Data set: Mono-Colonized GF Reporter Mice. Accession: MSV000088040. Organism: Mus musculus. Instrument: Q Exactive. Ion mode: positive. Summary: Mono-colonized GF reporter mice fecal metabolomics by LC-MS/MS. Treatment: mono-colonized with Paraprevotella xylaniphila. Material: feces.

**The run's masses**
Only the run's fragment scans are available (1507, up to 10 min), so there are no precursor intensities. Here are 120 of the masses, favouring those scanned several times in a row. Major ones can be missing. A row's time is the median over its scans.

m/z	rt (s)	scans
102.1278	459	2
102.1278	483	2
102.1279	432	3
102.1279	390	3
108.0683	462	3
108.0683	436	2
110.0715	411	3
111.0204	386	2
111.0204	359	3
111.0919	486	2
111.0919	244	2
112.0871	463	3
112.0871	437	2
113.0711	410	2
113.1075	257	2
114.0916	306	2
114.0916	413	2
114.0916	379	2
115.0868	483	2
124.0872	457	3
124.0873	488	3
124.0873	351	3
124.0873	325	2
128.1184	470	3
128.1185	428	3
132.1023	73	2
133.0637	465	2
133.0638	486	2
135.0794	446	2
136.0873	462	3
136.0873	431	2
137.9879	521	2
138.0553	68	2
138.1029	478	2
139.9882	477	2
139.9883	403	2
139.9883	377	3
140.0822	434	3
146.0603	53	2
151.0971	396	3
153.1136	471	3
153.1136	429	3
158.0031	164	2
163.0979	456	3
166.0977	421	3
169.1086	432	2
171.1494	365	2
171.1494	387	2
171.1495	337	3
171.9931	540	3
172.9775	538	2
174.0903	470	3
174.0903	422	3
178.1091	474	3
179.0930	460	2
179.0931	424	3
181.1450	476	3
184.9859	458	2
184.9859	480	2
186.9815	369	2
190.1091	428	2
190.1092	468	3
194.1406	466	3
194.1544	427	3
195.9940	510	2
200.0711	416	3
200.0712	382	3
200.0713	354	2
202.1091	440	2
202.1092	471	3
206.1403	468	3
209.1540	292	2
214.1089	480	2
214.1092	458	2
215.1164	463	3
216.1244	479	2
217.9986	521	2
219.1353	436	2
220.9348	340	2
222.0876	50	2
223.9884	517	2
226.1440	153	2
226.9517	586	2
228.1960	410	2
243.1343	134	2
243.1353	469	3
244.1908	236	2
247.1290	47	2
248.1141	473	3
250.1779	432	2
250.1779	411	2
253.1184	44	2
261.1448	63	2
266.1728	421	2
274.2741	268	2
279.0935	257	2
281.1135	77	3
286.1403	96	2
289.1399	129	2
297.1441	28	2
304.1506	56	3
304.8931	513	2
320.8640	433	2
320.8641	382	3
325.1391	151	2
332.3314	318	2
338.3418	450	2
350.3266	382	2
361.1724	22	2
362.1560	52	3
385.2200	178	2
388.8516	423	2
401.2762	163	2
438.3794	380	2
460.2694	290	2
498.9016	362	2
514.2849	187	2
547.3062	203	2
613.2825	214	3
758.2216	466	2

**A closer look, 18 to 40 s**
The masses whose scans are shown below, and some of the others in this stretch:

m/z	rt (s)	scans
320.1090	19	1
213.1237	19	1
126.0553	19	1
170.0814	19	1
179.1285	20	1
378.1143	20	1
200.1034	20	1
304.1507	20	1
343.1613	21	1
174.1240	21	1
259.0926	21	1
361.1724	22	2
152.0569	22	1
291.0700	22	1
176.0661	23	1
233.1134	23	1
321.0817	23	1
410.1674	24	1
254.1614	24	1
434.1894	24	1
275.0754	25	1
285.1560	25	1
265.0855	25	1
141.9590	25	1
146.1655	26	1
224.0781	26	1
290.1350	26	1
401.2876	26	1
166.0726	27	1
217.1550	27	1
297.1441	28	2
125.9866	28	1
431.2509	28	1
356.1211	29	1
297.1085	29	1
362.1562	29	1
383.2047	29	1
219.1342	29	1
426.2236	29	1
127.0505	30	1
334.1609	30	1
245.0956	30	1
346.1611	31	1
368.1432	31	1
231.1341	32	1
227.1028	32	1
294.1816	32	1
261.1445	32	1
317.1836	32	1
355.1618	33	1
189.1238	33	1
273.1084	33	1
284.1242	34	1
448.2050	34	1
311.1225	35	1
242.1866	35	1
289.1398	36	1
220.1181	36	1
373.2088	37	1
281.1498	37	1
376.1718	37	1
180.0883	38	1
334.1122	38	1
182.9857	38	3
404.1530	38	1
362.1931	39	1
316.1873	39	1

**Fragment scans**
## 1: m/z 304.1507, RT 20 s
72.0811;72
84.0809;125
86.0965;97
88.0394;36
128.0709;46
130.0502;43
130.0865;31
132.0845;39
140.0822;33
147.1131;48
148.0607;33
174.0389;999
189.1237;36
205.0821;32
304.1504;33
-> Ion C12H22N3O6+, likely [M+H]+ of C12H21N3O6; structure open.

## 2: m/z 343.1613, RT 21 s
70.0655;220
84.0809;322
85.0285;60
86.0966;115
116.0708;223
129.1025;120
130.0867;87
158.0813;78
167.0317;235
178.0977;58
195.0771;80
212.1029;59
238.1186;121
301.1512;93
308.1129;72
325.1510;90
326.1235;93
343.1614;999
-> Best ion formula, uncertain: C14H23N4O6+.
Assigned peaks:
- 70.0655 C4H8N+
- 84.0809 C5H10N+
- 85.0285 C4H5O2+
- 86.0966 C5H12N+
- 116.0708 C5H10NO2+
- 129.1025 C6H13N2O+
- 130.0867 C6H12NO2+
- 158.0813 C7H12NO3+ loss of C7H11N3O3
- 178.0977 C9H12N3O+ loss of C5H11NO5
- 195.0771 C9H11N2O3+ loss of C5H12N2O3
- 212.1029 C9H14N3O3+ loss of C5H9NO3
- 238.1186 C11H16N3O3+ loss of C3H7NO3
- 301.1512 C12H21N4O5+ loss of C2H2O
- 325.1510 C14H21N4O5+ loss of H2O
- 343.1614 C14H23N4O6+ (precursor)

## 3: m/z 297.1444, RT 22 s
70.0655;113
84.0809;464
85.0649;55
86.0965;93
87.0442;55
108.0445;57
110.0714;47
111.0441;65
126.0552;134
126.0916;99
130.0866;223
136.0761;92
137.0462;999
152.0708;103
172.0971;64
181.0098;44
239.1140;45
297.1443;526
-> Best ion formula, uncertain: C14H21N2O5+. Another ion of the same compound would help confirm this.
Assigned peaks:
- 70.0655 C4H8N+
- 84.0809 C5H10N+
- 85.0649 C5H9O+
- 86.0965 C5H12N+
- 87.0442 C4H7O2+
- 108.0445 C6H6NO+ loss of C8H15NO4
- 111.0441 C6H7O2+ loss of C8H14N2O3
- 126.0552 C6H8NO2+ loss of C8H13NO3
- 126.0916 C7H12NO+ loss of C7H9NO4
- 130.0866 C6H12NO2+ loss of C8H9NO3
- 136.0761 C8H10NO+ loss of C6H11NO4
- 152.0708 C8H10NO2+ loss of C6H11NO3
- 172.0971 C8H14NO3+ loss of C6H7NO2
- 297.1443 C14H21N2O5+ (precursor)

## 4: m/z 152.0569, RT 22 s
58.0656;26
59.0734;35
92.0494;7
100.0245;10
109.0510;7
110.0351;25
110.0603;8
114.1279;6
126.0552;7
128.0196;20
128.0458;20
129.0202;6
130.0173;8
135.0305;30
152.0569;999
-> Ion formula C5H6N5O+; adduct and structure open.

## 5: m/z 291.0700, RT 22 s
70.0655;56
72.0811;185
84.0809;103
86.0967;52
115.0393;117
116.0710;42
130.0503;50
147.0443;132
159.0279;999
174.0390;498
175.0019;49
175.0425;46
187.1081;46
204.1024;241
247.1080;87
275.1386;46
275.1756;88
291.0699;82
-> Tentatively Inosine, O=c1nc[nH]c2c1ncn2C1OC(CO)C(O)C1O or a related isomer (C10H12N4O5, [M+Na]+).
Ranked candidates for C10H12N4O5 [M+Na]+:
- Inosine, O=c1nc[nH]c2c1ncn2C1OC(CO)C(O)C1O (0.35)
- not listed (0.65)
Assigned peaks:
- 70.0655 C4H8N+
- 72.0811 C4H10N+
- 84.0809 C5H10N+
- 115.0393 C5H7O3+ loss of C5H5N4NaO2
- 116.0710 C5H10NO2+ loss of C5H2N3NaO3
- 130.0503 C5H8NO3+ loss of C5H4N3NaO2
- 159.0279 C5H4N4NaO+ loss of C5H8O4
- 174.0390 C4H6N4O4+•
- 291.0699 C10H12N4NaO5+ (precursor)

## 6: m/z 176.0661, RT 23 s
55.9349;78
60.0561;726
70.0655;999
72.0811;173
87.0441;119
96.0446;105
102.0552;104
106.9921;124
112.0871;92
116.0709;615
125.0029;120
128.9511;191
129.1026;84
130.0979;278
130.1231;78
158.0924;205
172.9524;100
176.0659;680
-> By mass alone: 102.0552 C4H8NO2+.

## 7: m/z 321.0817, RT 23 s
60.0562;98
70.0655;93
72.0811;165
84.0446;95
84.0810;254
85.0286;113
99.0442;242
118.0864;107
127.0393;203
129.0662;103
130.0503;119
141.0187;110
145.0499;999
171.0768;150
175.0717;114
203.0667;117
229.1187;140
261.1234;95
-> Losses from the precursor: C6H8O6 to 145.0499, C6H12O6 to 141.0187. By mass alone: 171.0768 C7H11N2O3+, 145.0499 C6H9O4+, 141.0187 C6H5O4+, 130.0503 C5H8NO3+, 129.0662 C5H9N2O2+, 127.0393 C6H7O3+, 118.0864 C5H12NO2+, 99.0442 C5H7O2+, 85.0286 C4H5O2+, 84.0810 C5H10N+, 84.0446 C4H6NO+, 72.0811 C4H10N+, 70.0655 C4H8N+. Commonly read as 84.0810 (lysine or pipecolate immonium), though other structures fit.

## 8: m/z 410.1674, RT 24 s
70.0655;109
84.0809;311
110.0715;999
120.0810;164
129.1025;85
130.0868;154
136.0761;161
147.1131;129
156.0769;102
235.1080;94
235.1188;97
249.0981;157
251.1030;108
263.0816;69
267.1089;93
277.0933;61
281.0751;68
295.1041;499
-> Ion C17H24N5O7+, likely [M+H]+ of C17H23N5O7; structure open. Class: Polypeptides. A better scan would help confirm this.
Ranked candidates for C17H23N5O7 [M+H]+:
- CC(=O)NC(CC(=O)O)C(=O)NC(Cc1cnc[nH]1)C(=O)N1CCCC1C(=O)O (in silico) (0.18)
- not listed (0.82)
Assigned peaks:
- 70.0655 C4H8N+
- 84.0809 C5H10N+
- 110.0715 C5H8N3+
- 120.0810 C8H10N+
- 129.1025 C6H13N2O+
- 130.0868 C6H12NO2+
- 136.0761 C8H10NO+
- 147.1131 C6H15N2O2+
- 156.0769 C6H10N3O2+
- 235.1080 C12H15N2O3+ loss of C5H9N3O4
- 251.1030 C12H15N2O4+ loss of C5H9N3O3
- 263.0816 C16H11N2O2+
- 267.1089 C11H15N4O4+ loss of C6H9NO3
- 277.0933 C12H13N4O4+ loss of C5H11NO3
- 295.1041 C12H15N4O5+ loss of C5H9NO2

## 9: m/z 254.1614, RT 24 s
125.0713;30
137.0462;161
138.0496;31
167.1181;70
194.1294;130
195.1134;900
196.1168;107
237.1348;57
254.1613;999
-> Tentatively Verpacamide A, NC(N)=NCCCC1NC(=O)C2CCCN2C1=O or a related isomer (C11H19N5O2, [M+H]+). Class: Carboxylic acids and derivatives.
Assigned peaks:
- 137.0462 C5H5N4O+ loss of C6H15NO
- 167.1181 C9H15N2O+ loss of C2H5N3O
- 194.1294 C10H16N3O+ loss of CH4N2O
- 195.1134 C10H15N2O2+ loss of CH5N3
- 237.1348 C11H17N4O2+ loss of NH3
- 254.1613 C11H20N5O2+ (precursor)

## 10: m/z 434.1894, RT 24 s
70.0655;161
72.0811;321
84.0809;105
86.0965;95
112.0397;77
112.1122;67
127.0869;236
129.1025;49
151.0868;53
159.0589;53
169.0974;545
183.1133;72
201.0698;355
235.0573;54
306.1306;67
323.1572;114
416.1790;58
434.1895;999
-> Ion C17H32N5O4S2+, likely [M+H]+ of C17H31N5O4S2; structure open. Class: Carboxylic acids and derivatives.
Assigned peaks:
- 70.0655 C4H8N+
- 72.0811 C4H10N+
- 84.0809 C5H10N+
- 86.0965 C5H12N+
- 112.0397 C5H6NO2+
- 112.1122 C7H14N+
- 127.0869 C6H11N2O+
- 129.1025 C6H13N2O+
- 151.0868 C8H11N2O+
- 159.0589 C6H11N2OS+
- 169.0974 C8H13N2O2+
- 183.1133 C9H15N2O2+
- 306.1306 C12H24N3O2S2+ loss of C5H8N2O2
- 323.1572 C12H27N4O2S2+ loss of C5H5NO2
- 416.1790 C17H30N5O3S2+ loss of H2O
- 434.1895 C17H32N5O4S2+ (precursor)

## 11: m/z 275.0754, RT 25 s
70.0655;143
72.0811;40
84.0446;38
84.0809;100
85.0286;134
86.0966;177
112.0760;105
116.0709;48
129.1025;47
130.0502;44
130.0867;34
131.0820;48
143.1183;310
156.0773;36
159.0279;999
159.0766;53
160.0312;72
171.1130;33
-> Likely Deoxyinosine, O=c1[nH]cnc2c1ncn2C1CC(O)C(CO)O1 (C10H12N4O4, [M+Na]+). Class: Purine nucleosides.
Ranked candidates for C10H12N4O4 [M+Na]+:
- Deoxyinosine, O=c1[nH]cnc2c1ncn2C1CC(O)C(CO)O1 (0.73)
- not listed (0.27)
Assigned peaks:
- 70.0655 C4H8N+
- 72.0811 C4H10N+
- 84.0809 C5H10N+ loss of C5H2N3NaO4
- 85.0286 C4H5O2+ loss of C6H7N4NaO2
- 112.0760 C6H10NO+ loss of C4H2N3NaO3
- 116.0709 C5H10NO2+ loss of C5H2N3NaO2
- 130.0502 C5H8NO3+ loss of C5H4N3NaO
- 159.0279 C5H4N4NaO+ loss of C5H8O3
- 159.0766 C6H11N2O3+ loss of C4HN2NaO

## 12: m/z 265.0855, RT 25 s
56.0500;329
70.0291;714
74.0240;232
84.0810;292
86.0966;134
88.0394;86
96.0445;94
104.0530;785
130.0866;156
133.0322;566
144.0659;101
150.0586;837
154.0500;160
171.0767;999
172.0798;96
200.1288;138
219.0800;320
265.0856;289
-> Likely CSCCC(NC(=O)CC(N)C(=O)O)C(=O)O (C9H16N2O5S, [M+H]+).
Ranked candidates for C9H16N2O5S [M+H]+:
- CSCCC(NC(=O)CC(N)C(=O)O)C(=O)O (0.79)
- not listed (0.21)
Assigned peaks:
- 56.0500 C3H6N+
- 70.0291 C3H4NO+ loss of C6H13NO4S
- 74.0240 C2H4NO2+ loss of C7H13NO3S
- 84.0810 C5H10N+ loss of C4H7NO5S
- 86.0966 C5H12N+ loss of C4H5NO5S
- 88.0394 C3H6NO2+ loss of C6H11NO3S
- 96.0445 C5H6NO+ loss of C4H11NO4S
- 104.0530 C4H10NS+ loss of C5H7NO5
- 130.0866 C6H12NO2+ loss of C3H5NO3S
- 133.0322 C5H9O2S+ loss of C4H8N2O3
- 144.0659 C6H10NO3+ loss of C3H7NO2S
- 150.0586 C5H12NO2S+ loss of C4H5NO3
- 154.0500 C7H8NO3+
- 171.0767 C7H11N2O3+ loss of C2H6O2S
- 219.0800 C8H15N2O3S+ loss of CH2O2
- 265.0856 C9H17N2O5S+ (precursor)

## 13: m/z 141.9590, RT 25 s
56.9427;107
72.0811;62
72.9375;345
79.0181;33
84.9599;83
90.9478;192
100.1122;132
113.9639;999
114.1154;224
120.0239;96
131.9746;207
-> Likely inorganic or metal-containing ion.

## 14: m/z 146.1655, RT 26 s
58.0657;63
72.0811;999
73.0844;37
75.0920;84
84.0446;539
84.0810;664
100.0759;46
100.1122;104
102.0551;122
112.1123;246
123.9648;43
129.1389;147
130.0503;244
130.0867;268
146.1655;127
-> C7H19N3, seen as [M+H]+; assigned to spermidine, NCCCCNCCCN. Some main peaks are unassigned, so the spectrum may be mixed.

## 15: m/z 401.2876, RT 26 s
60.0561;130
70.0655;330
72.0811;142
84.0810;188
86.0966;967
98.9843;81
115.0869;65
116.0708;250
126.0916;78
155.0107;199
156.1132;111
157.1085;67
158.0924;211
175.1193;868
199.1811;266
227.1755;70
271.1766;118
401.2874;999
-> Tentatively Ile-Arg-Leu, CCC(C)C(N)C(=O)NC(CCCN=C(N)N)C(=O)NC(CC(C)C)C(=O)O or a related isomer (C18H36N6O4, [M+H]+).
Assigned peaks:
- 70.0655 C4H8N+
- 72.0811 C4H10N+
- 84.0810 C5H10N+
- 86.0966 C5H12N+
- 115.0869 C5H11N2O+
- 116.0708 C5H10NO2+
- 126.0916 C7H12NO+
- 156.1132 C7H14N3O+
- 157.1085 C6H13N4O+
- 158.0924 C6H12N3O2+
- 175.1193 C6H15N4O2+
- 199.1811 C11H23N2O+
- 227.1755 C12H23N2O2+ loss of C6H14N4O2
- 271.1766 C12H23N4O3+ loss of C6H14N2O
- 401.2874 C18H37N6O4+ (precursor)

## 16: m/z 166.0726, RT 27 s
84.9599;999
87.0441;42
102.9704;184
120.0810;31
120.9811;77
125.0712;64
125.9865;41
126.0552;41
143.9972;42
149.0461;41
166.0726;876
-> Best ion formula, uncertain: C6H8N5O+. This spectrum alone may not be enough to confirm it. Some main peaks are unassigned, so the spectrum may be mixed.

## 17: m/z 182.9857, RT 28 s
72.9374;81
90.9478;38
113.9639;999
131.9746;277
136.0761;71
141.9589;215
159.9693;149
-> Likely inorganic or metal-containing ion.

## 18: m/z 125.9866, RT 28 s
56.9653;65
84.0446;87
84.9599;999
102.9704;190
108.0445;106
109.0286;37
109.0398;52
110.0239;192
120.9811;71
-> Likely calcium adduct ion: CaC3H4NO2+.

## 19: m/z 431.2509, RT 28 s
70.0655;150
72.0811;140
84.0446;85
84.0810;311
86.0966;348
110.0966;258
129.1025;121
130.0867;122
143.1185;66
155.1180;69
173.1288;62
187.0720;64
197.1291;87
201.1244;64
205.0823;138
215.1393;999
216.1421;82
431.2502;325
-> Candidate ion formulas, none certain: C19H35N4O7+, score 0.21. By mass alone: 173.1288 C8H17N2O2+, 155.1180 C8H15N2O+, 143.1185 C7H15N2O+, 130.0867 C6H12NO2+, 129.1025 C6H13N2O+, 110.0966 C7H12N+, 86.0966 C5H12N+, 84.0810 C5H10N+, 84.0446 C4H6NO+, 72.0811 C4H10N+, 70.0655 C4H8N+. Commonly read as 86.0966 (leucine or isoleucine immonium), 84.0810 (lysine or pipecolate immonium), 70.0655 (proline immonium), though other structures fit.

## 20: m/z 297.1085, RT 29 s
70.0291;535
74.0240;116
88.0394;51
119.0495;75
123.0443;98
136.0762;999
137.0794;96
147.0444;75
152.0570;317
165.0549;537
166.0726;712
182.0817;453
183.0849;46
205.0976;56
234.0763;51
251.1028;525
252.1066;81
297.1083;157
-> Tentatively NC(CC(=O)NC(Cc1ccc(O)cc1)C(=O)O)C(=O)O (C13H16N2O6, [M+H]+).
Ranked candidates for C13H16N2O6 [M+H]+:
- NC(CC(=O)NC(Cc1ccc(O)cc1)C(=O)O)C(=O)O (0.62)
- Aspartyltyrosine, NC(CC(=O)O)C(=O)NC(Cc1ccc(O)cc1)C(=O)O (0.09)
- not listed (0.29)
Assigned peaks:
- 70.0291 C3H4NO+
- 74.0240 C2H4NO2+
- 88.0394 C3H6NO2+
- 119.0495 C8H7O+ loss of C5H10N2O5
- 123.0443 C7H7O2+ loss of C6H10N2O4
- 136.0762 C8H10NO+ loss of C5H7NO5
- 147.0444 C9H7O2+ loss of C4H10N2O4
- 165.0549 C9H9O3+ loss of C4H8N2O3
- 182.0817 C9H12NO3+ loss of C4H5NO3
- 205.0976 C11H13N2O2+ loss of C2H4O4
- 234.0763 C12H12NO4+ loss of CH5NO2
- 251.1028 C12H15N2O4+ loss of CH2O2
- 297.1083 C13H17N2O6+ (precursor)

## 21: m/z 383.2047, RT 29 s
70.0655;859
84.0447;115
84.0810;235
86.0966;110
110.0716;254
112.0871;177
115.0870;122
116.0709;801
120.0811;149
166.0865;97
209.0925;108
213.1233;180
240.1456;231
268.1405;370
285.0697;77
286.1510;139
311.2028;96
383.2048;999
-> Ion C16H27N6O5+, likely [M+H]+ of C16H26N6O5; structure open.
Ranked candidates for C16H26N6O5 [M+H]+:
- N=C(N)NCCCC(NC(=O)C1CCC(=O)N1)C(=O)N1CCCC1C(=O)O (in silico) (0.15)
- not listed (0.85)
Assigned peaks:
- 70.0655 C4H8N+
- 84.0447 C4H6NO+
- 84.0810 C5H10N+
- 86.0966 C5H12N+
- 110.0716 C5H8N3+
- 112.0871 C5H10N3+
- 115.0870 C5H11N2O+
- 116.0709 C5H10NO2+
- 120.0811 C8H10N+
- 166.0865 C9H12NO2+
- 209.0925 C10H13N2O3+ loss of C6H14N4O2
- 213.1233 C10H17N2O3+ loss of C6H10N4O2
- 240.1456 C10H18N5O2+ loss of C6H9NO3
- 268.1405 C11H18N5O3+ loss of C5H9NO2
- 286.1510 C11H20N5O4+ loss of C5H7NO
- 383.2048 C16H27N6O5+ (precursor)

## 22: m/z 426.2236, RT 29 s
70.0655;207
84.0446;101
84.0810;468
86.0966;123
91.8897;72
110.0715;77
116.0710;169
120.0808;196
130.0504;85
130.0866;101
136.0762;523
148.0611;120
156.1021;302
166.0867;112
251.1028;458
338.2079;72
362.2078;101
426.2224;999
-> Candidate ion formulas, none certain: C20H32N3O7+, score 0.47. Losses from the precursor: CH2O2 + H2O to 362.2078. By mass alone: 156.1021 C8H14NO2+, 136.0762 C8H10NO+, 130.0866 C6H12NO2+, 130.0504 C5H8NO3+, 120.0808 C8H10N+, 116.0710 C5H10NO2+, 110.0715 C5H8N3+, 86.0966 C5H12N+, 84.0810 C5H10N+, 84.0446 C4H6NO+, 70.0655 C4H8N+. Commonly read as 136.0762 (tyrosine immonium), 120.0808 (phenylalanine immonium), 86.0966 (leucine or isoleucine immonium), though other structures fit.

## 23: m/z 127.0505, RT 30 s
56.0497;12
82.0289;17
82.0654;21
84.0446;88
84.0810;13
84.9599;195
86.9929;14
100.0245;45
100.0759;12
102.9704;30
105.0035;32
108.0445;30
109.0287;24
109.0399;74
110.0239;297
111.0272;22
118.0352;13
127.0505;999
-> Likely Thymine, Cc1cnc(O)nc1O (C5H6N2O2, [M+H]+).
Ranked candidates for C5H6N2O2 [M+H]+:
- Thymine, Cc1cnc(O)nc1O (0.88)
- not listed (0.12)
Assigned peaks:
- 82.0289 C4H4NO+ loss of CH3NO
- 84.0446 C4H6NO+ loss of HNCO
- 109.0399 C5H5N2O+ loss of H2O
- 110.0239 C5H4NO2+ loss of NH3
- 127.0505 C5H7N2O2+ (precursor)

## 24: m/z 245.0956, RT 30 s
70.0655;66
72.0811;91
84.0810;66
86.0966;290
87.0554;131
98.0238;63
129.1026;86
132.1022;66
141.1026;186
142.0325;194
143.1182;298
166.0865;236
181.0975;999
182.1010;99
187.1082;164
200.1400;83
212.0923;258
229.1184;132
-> Tentatively Cyclo(L-Pro-OMet), C[S+]([O-])CCC1NC(=O)C2CCCN2C1=O or a related isomer (C10H16N2O3S, [M+H]+).
Assigned peaks:
- 70.0655 C4H8N+ loss of C6H9NO3S
- 72.0811 C4H10N+ loss of C6H7NO3S
- 84.0810 C5H10N+ loss of C5H7NO3S
- 86.0966 C5H12N+ loss of C5H5NO3S
- 87.0554 C3H7N2O+ loss of C7H10O2S
- 98.0238 C4H4NO2+ loss of C6H13NOS
- 129.1026 C6H13N2O+ loss of C4H4O2S
- 132.1022 C6H14NO2+ loss of C4H3NOS
- 141.1026 C7H13N2O+ loss of C3H4O2S
- 142.0325 C6H8NOS+ loss of C4H9NO2
- 143.1182 C7H15N2O+ loss of C3H2O2S
- 166.0865 C9H12NO2+ loss of CH5NOS
- 181.0975 C9H13N2O2+ loss of CH4OS
- 187.1082 C8H15N2O3+ loss of C2H2S

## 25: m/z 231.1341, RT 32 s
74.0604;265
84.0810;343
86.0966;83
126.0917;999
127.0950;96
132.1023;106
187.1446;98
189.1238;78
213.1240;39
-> Likely N,N'-Diacetyl-lysine, CC(=O)NCCCCC(NC(C)=O)C(=O)O (C10H18N2O4, [M+H]+). Class: Carboxylic acids and derivatives.
Ranked candidates for C10H18N2O4 [M+H]+:
- N,N'-Diacetyl-lysine, CC(=O)NCCCCC(NC(C)=O)C(=O)O (0.75)
- not listed (0.25)
Assigned peaks:
- 74.0604 C3H8NO+ loss of C7H11NO3
- 84.0810 C5H10N+ loss of C5H9NO4
- 86.0966 C5H12N+ loss of C5H7NO4
- 126.0917 C7H12NO+ loss of C3H7NO3
- 132.1023 C6H14NO2+ loss of C4H5NO2
- 187.1446 C9H19N2O2+ loss of CO2
- 189.1238 C8H17N2O3+ loss of C2H2O

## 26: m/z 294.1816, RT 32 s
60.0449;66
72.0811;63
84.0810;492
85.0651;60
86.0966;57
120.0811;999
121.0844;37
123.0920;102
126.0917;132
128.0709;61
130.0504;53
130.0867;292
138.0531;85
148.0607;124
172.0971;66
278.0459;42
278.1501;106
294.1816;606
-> Best ion formula, uncertain: C15H24N3O3+.
Ranked candidates for C15H23N3O3 [M+H]+:
- phenylalanyllysine, NCCCCC(NC(=O)C(N)Cc1ccccc1)C(=O)O (0.41)
- not listed (0.59)
Assigned peaks:
- 60.0449 C2H6NO+
- 72.0811 C4H10N+
- 84.0810 C5H10N+
- 85.0651 C5H9O+
- 86.0966 C5H12N+
- 120.0811 C8H10N+ loss of C7H14N2O3
- 123.0920 C7H11N2+ loss of C8H13NO3
- 126.0917 C7H12NO+ loss of C8H12N2O2
- 128.0709 C6H10NO2+ loss of C9H14N2O
- 130.0504 C5H8NO3+ loss of C10H16N2
- 130.0867 C6H12NO2+ loss of C9H12N2O
- 172.0971 C8H14NO3+ loss of C7H10N2
- 278.1501 C14H20N3O3+ loss of CH4
- 294.1816 C15H24N3O3+ (precursor)

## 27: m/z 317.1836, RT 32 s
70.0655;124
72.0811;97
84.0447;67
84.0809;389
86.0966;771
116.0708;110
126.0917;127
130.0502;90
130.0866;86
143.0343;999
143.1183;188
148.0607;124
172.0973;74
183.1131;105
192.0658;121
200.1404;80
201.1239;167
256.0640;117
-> Best ion formula, uncertain: C13H25N4O5+. A better scan would help confirm this.
Assigned peaks:
- 70.0655 C4H8N+
- 72.0811 C4H10N+
- 84.0447 C4H6NO+
- 84.0809 C5H10N+
- 86.0966 C5H12N+
- 116.0708 C5H10NO2+
- 126.0917 C7H12NO+ loss of C6H13N3O4
- 130.0502 C5H8NO3+ loss of C8H17N3O2
- 130.0866 C6H12NO2+ loss of C7H13N3O3
- 143.0343 C6H7O4+ loss of C7H18N4O
- 143.1183 C7H15N2O+ loss of C6H10N2O4
- 148.0607 C5H10NO4+ loss of C8H15N3O
- 172.0973 C8H14NO3+ loss of C5H11N3O2
- 183.1131 C9H15N2O2+ loss of C4H10N2O3
- 192.0658 C10H10NO3+
- 200.1404 C9H18N3O2+ loss of C4H7NO3
- 201.1239 C9H17N2O3+ loss of C4H8N2O2

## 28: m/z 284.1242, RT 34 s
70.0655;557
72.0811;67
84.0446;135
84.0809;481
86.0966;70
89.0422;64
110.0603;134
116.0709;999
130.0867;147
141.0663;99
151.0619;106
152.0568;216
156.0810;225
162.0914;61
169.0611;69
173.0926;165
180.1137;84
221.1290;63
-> Tentatively O=C1CCC(C(=O)NCC(=O)N2CCCC2C(=O)O)N1 or a related isomer (C12H17N3O5, [M+H]+).
Assigned peaks:
- 70.0655 C4H8N+
- 72.0811 C4H10N+
- 84.0446 C4H6NO+
- 84.0809 C5H10N+
- 86.0966 C5H12N+ loss of C7H6N2O5
- 110.0603 C6H8NO+ loss of C6H10N2O4
- 116.0709 C5H10NO2+ loss of C7H8N2O3
- 130.0867 C6H12NO2+ loss of C6H6N2O3
- 141.0663 C6H9N2O2+ loss of C6H9NO3
- 156.0810 C11H10N+
- 162.0914 C10H12NO+ loss of C2H6N2O4
- 169.0611 C7H9N2O3+ loss of C5H9NO2
- 173.0926 C7H13N2O3+ loss of C5H5NO2
- 180.1137 C9H14N3O+ loss of C3H4O4

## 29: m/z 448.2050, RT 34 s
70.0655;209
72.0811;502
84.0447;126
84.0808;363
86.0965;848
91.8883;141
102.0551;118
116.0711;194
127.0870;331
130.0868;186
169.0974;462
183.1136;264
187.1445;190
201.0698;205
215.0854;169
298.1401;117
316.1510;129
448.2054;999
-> Candidate ion formulas, none certain: C17H30N5O9+, score 0.08. By mass alone: 169.0974 C8H13N2O2+, 130.0868 C6H12NO2+, 127.0870 C6H11N2O+, 116.0711 C5H10NO2+, 102.0551 C4H8NO2+, 86.0965 C5H12N+, 84.0808 C5H10N+, 84.0447 C4H6NO+, 72.0811 C4H10N+, 70.0655 C4H8N+. Commonly read as 86.0965 (leucine or isoleucine immonium), 84.0808 (lysine or pipecolate immonium), 70.0655 (proline immonium), though other structures fit.

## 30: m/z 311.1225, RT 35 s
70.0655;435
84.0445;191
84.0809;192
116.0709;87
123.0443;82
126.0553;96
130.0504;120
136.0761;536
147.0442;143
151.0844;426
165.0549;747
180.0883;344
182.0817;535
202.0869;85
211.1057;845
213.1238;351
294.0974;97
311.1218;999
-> By mass alone: 136.0761 C8H10NO+, 130.0504 C5H8NO3+, 126.0553 C6H8NO2+, 123.0443 C7H7O2+, 116.0709 C5H10NO2+, 84.0809 C5H10N+, 84.0445 C4H6NO+, 70.0655 C4H8N+. Commonly read as 136.0761 (tyrosine immonium), 84.0809 (lysine or pipecolate immonium), 84.0445 (glutamate or glutamine fragment), though other structures fit.

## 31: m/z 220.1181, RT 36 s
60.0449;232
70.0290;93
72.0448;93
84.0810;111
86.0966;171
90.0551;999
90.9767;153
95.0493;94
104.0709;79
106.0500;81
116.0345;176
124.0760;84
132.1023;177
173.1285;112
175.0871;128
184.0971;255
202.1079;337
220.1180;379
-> Likely pantothenic acid, CC(C)(CO)C(O)C(=O)NCCC(=O)O (C9H17NO5, [M+H]+).
Ranked candidates for C9H17NO5 [M+H]+:
- pantothenic acid, CC(C)(CO)C(O)C(=O)NCCC(=O)O (0.80)
- CC(C)(CO)C(O)C(=O)OCCC(N)=O (0.03)
- not listed (0.17)
Assigned peaks:
- 60.0449 C2H6NO+ loss of C7H12O4
- 70.0290 C3H4NO+ loss of C6H14O4
- 72.0448 C3H6NO+ loss of C6H12O4
- 84.0810 C5H10N+ loss of C4H8O5
- 86.0966 C5H12N+ loss of C4H6O5
- 90.0551 C3H8NO2+ loss of C6H10O3
- 95.0493 C6H7O+
- 104.0709 C4H10NO2+ loss of C5H8O3
- 106.0500 C3H8NO3+ loss of C6H10O2
- 116.0345 C4H6NO3+ loss of C5H12O2
- 124.0760 C7H10NO+
- 132.1023 C6H14NO2+ loss of C3H4O3
- 184.0971 C9H14NO3+ loss of 2 H2O
- 202.1079 C9H16NO4+ loss of H2O
- 220.1180 C9H18NO5+ (precursor)

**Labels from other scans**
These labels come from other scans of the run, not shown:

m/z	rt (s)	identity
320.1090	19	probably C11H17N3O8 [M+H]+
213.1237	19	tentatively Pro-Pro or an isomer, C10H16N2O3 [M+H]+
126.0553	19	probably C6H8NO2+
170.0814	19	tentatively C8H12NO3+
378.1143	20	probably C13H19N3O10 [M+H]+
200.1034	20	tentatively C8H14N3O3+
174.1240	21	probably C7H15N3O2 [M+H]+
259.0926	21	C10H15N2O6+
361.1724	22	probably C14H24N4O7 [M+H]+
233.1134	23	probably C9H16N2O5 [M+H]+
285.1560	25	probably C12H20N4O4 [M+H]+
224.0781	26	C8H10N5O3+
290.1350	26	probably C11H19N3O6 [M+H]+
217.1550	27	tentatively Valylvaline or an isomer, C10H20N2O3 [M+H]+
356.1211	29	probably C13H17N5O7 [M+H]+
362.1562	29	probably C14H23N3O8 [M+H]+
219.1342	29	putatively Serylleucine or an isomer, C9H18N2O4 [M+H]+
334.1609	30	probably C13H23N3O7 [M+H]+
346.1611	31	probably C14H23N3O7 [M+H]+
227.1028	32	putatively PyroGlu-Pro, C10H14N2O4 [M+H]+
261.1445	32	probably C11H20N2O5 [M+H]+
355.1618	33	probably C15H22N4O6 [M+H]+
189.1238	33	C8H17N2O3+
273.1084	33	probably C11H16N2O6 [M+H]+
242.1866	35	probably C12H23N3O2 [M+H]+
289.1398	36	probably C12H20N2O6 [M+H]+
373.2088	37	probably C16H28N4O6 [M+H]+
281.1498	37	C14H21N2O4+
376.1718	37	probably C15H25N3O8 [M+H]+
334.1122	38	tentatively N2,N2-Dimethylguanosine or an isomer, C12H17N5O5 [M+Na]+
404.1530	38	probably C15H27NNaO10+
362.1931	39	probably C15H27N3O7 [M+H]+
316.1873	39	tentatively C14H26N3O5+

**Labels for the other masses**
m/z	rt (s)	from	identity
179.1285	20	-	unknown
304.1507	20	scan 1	probably C12H21N3O6 [M+H]+
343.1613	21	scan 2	tentatively C14H23N4O6+
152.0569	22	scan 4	probably C5H6N5O+
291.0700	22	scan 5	tentatively Inosine or an isomer, C10H12N4O5 [M+Na]+
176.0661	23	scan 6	unknown
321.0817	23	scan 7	unknown
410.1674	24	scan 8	probably C17H23N5O7 [M+H]+
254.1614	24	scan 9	tentatively Verpacamide A or an isomer, C11H19N5O2 [M+H]+
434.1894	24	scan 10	probably C17H31N5O4S2 [M+H]+
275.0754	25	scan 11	likely Deoxyinosine, C10H12N4O4 [M+Na]+
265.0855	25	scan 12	likely CSCCC(NC(=O)CC(N)C(=O)O)C(=O)O, C9H16N2O5S [M+H]+
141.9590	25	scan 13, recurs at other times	probably an inorganic or metal-containing ion (perhaps background, or a peak's tail)
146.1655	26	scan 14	likely spermidine, C7H19N3 [M+H]+ (the spectrum may be mixed)
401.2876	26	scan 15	tentatively Ile-Arg-Leu or an isomer, C18H36N6O4 [M+H]+
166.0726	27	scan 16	tentatively C6H8N5O+ (the spectrum may be mixed)
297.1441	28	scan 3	tentatively C14H21N2O5+
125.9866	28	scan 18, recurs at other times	probably a calcium adduct ion (perhaps background, or a peak's tail)
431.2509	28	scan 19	unknown
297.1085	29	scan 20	tentatively NC(CC(=O)NC(Cc1ccc(O)cc1)C(=O)O)C(=O)O, C13H16N2O6 [M+H]+
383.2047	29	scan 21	probably C16H26N6O5 [M+H]+
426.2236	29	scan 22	unknown
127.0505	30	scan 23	likely Thymine, C5H6N2O2 [M+H]+
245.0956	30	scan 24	tentatively Cyclo(L-Pro-OMet) or an isomer, C10H16N2O3S [M+H]+
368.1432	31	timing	probably [M+Na]+ of the molecule that gives 346.1611 (C14H23N3O7)
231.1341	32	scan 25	likely N,N'-Diacetyl-lysine, C10H18N2O4 [M+H]+
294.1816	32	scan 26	tentatively C15H24N3O3+
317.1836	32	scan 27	tentatively C13H25N4O5+
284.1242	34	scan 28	tentatively O=C1CCC(C(=O)NCC(=O)N2CCCC2C(=O)O)N1 or an isomer, C12H17N3O5 [M+H]+
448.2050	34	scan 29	unknown
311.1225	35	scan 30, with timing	probably [M+Na]+ of the molecule that gives 289.1398 (C12H20N2O6)
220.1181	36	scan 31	likely pantothenic acid, C9H17NO5 [M+H]+
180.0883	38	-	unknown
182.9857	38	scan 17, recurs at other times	probably an inorganic or metal-containing ion (perhaps background, or a peak's tail)

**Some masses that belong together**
- At 31 s, 2 masses probably come from one molecule, C14H23N3O7: 346.1611 [M+H]+ and 368.1432 [M+Na]+.
- At 36 s, 2 masses probably come from one molecule, C12H20N2O6: 289.1398 [M+H]+ and 311.1225 [M+Na]+.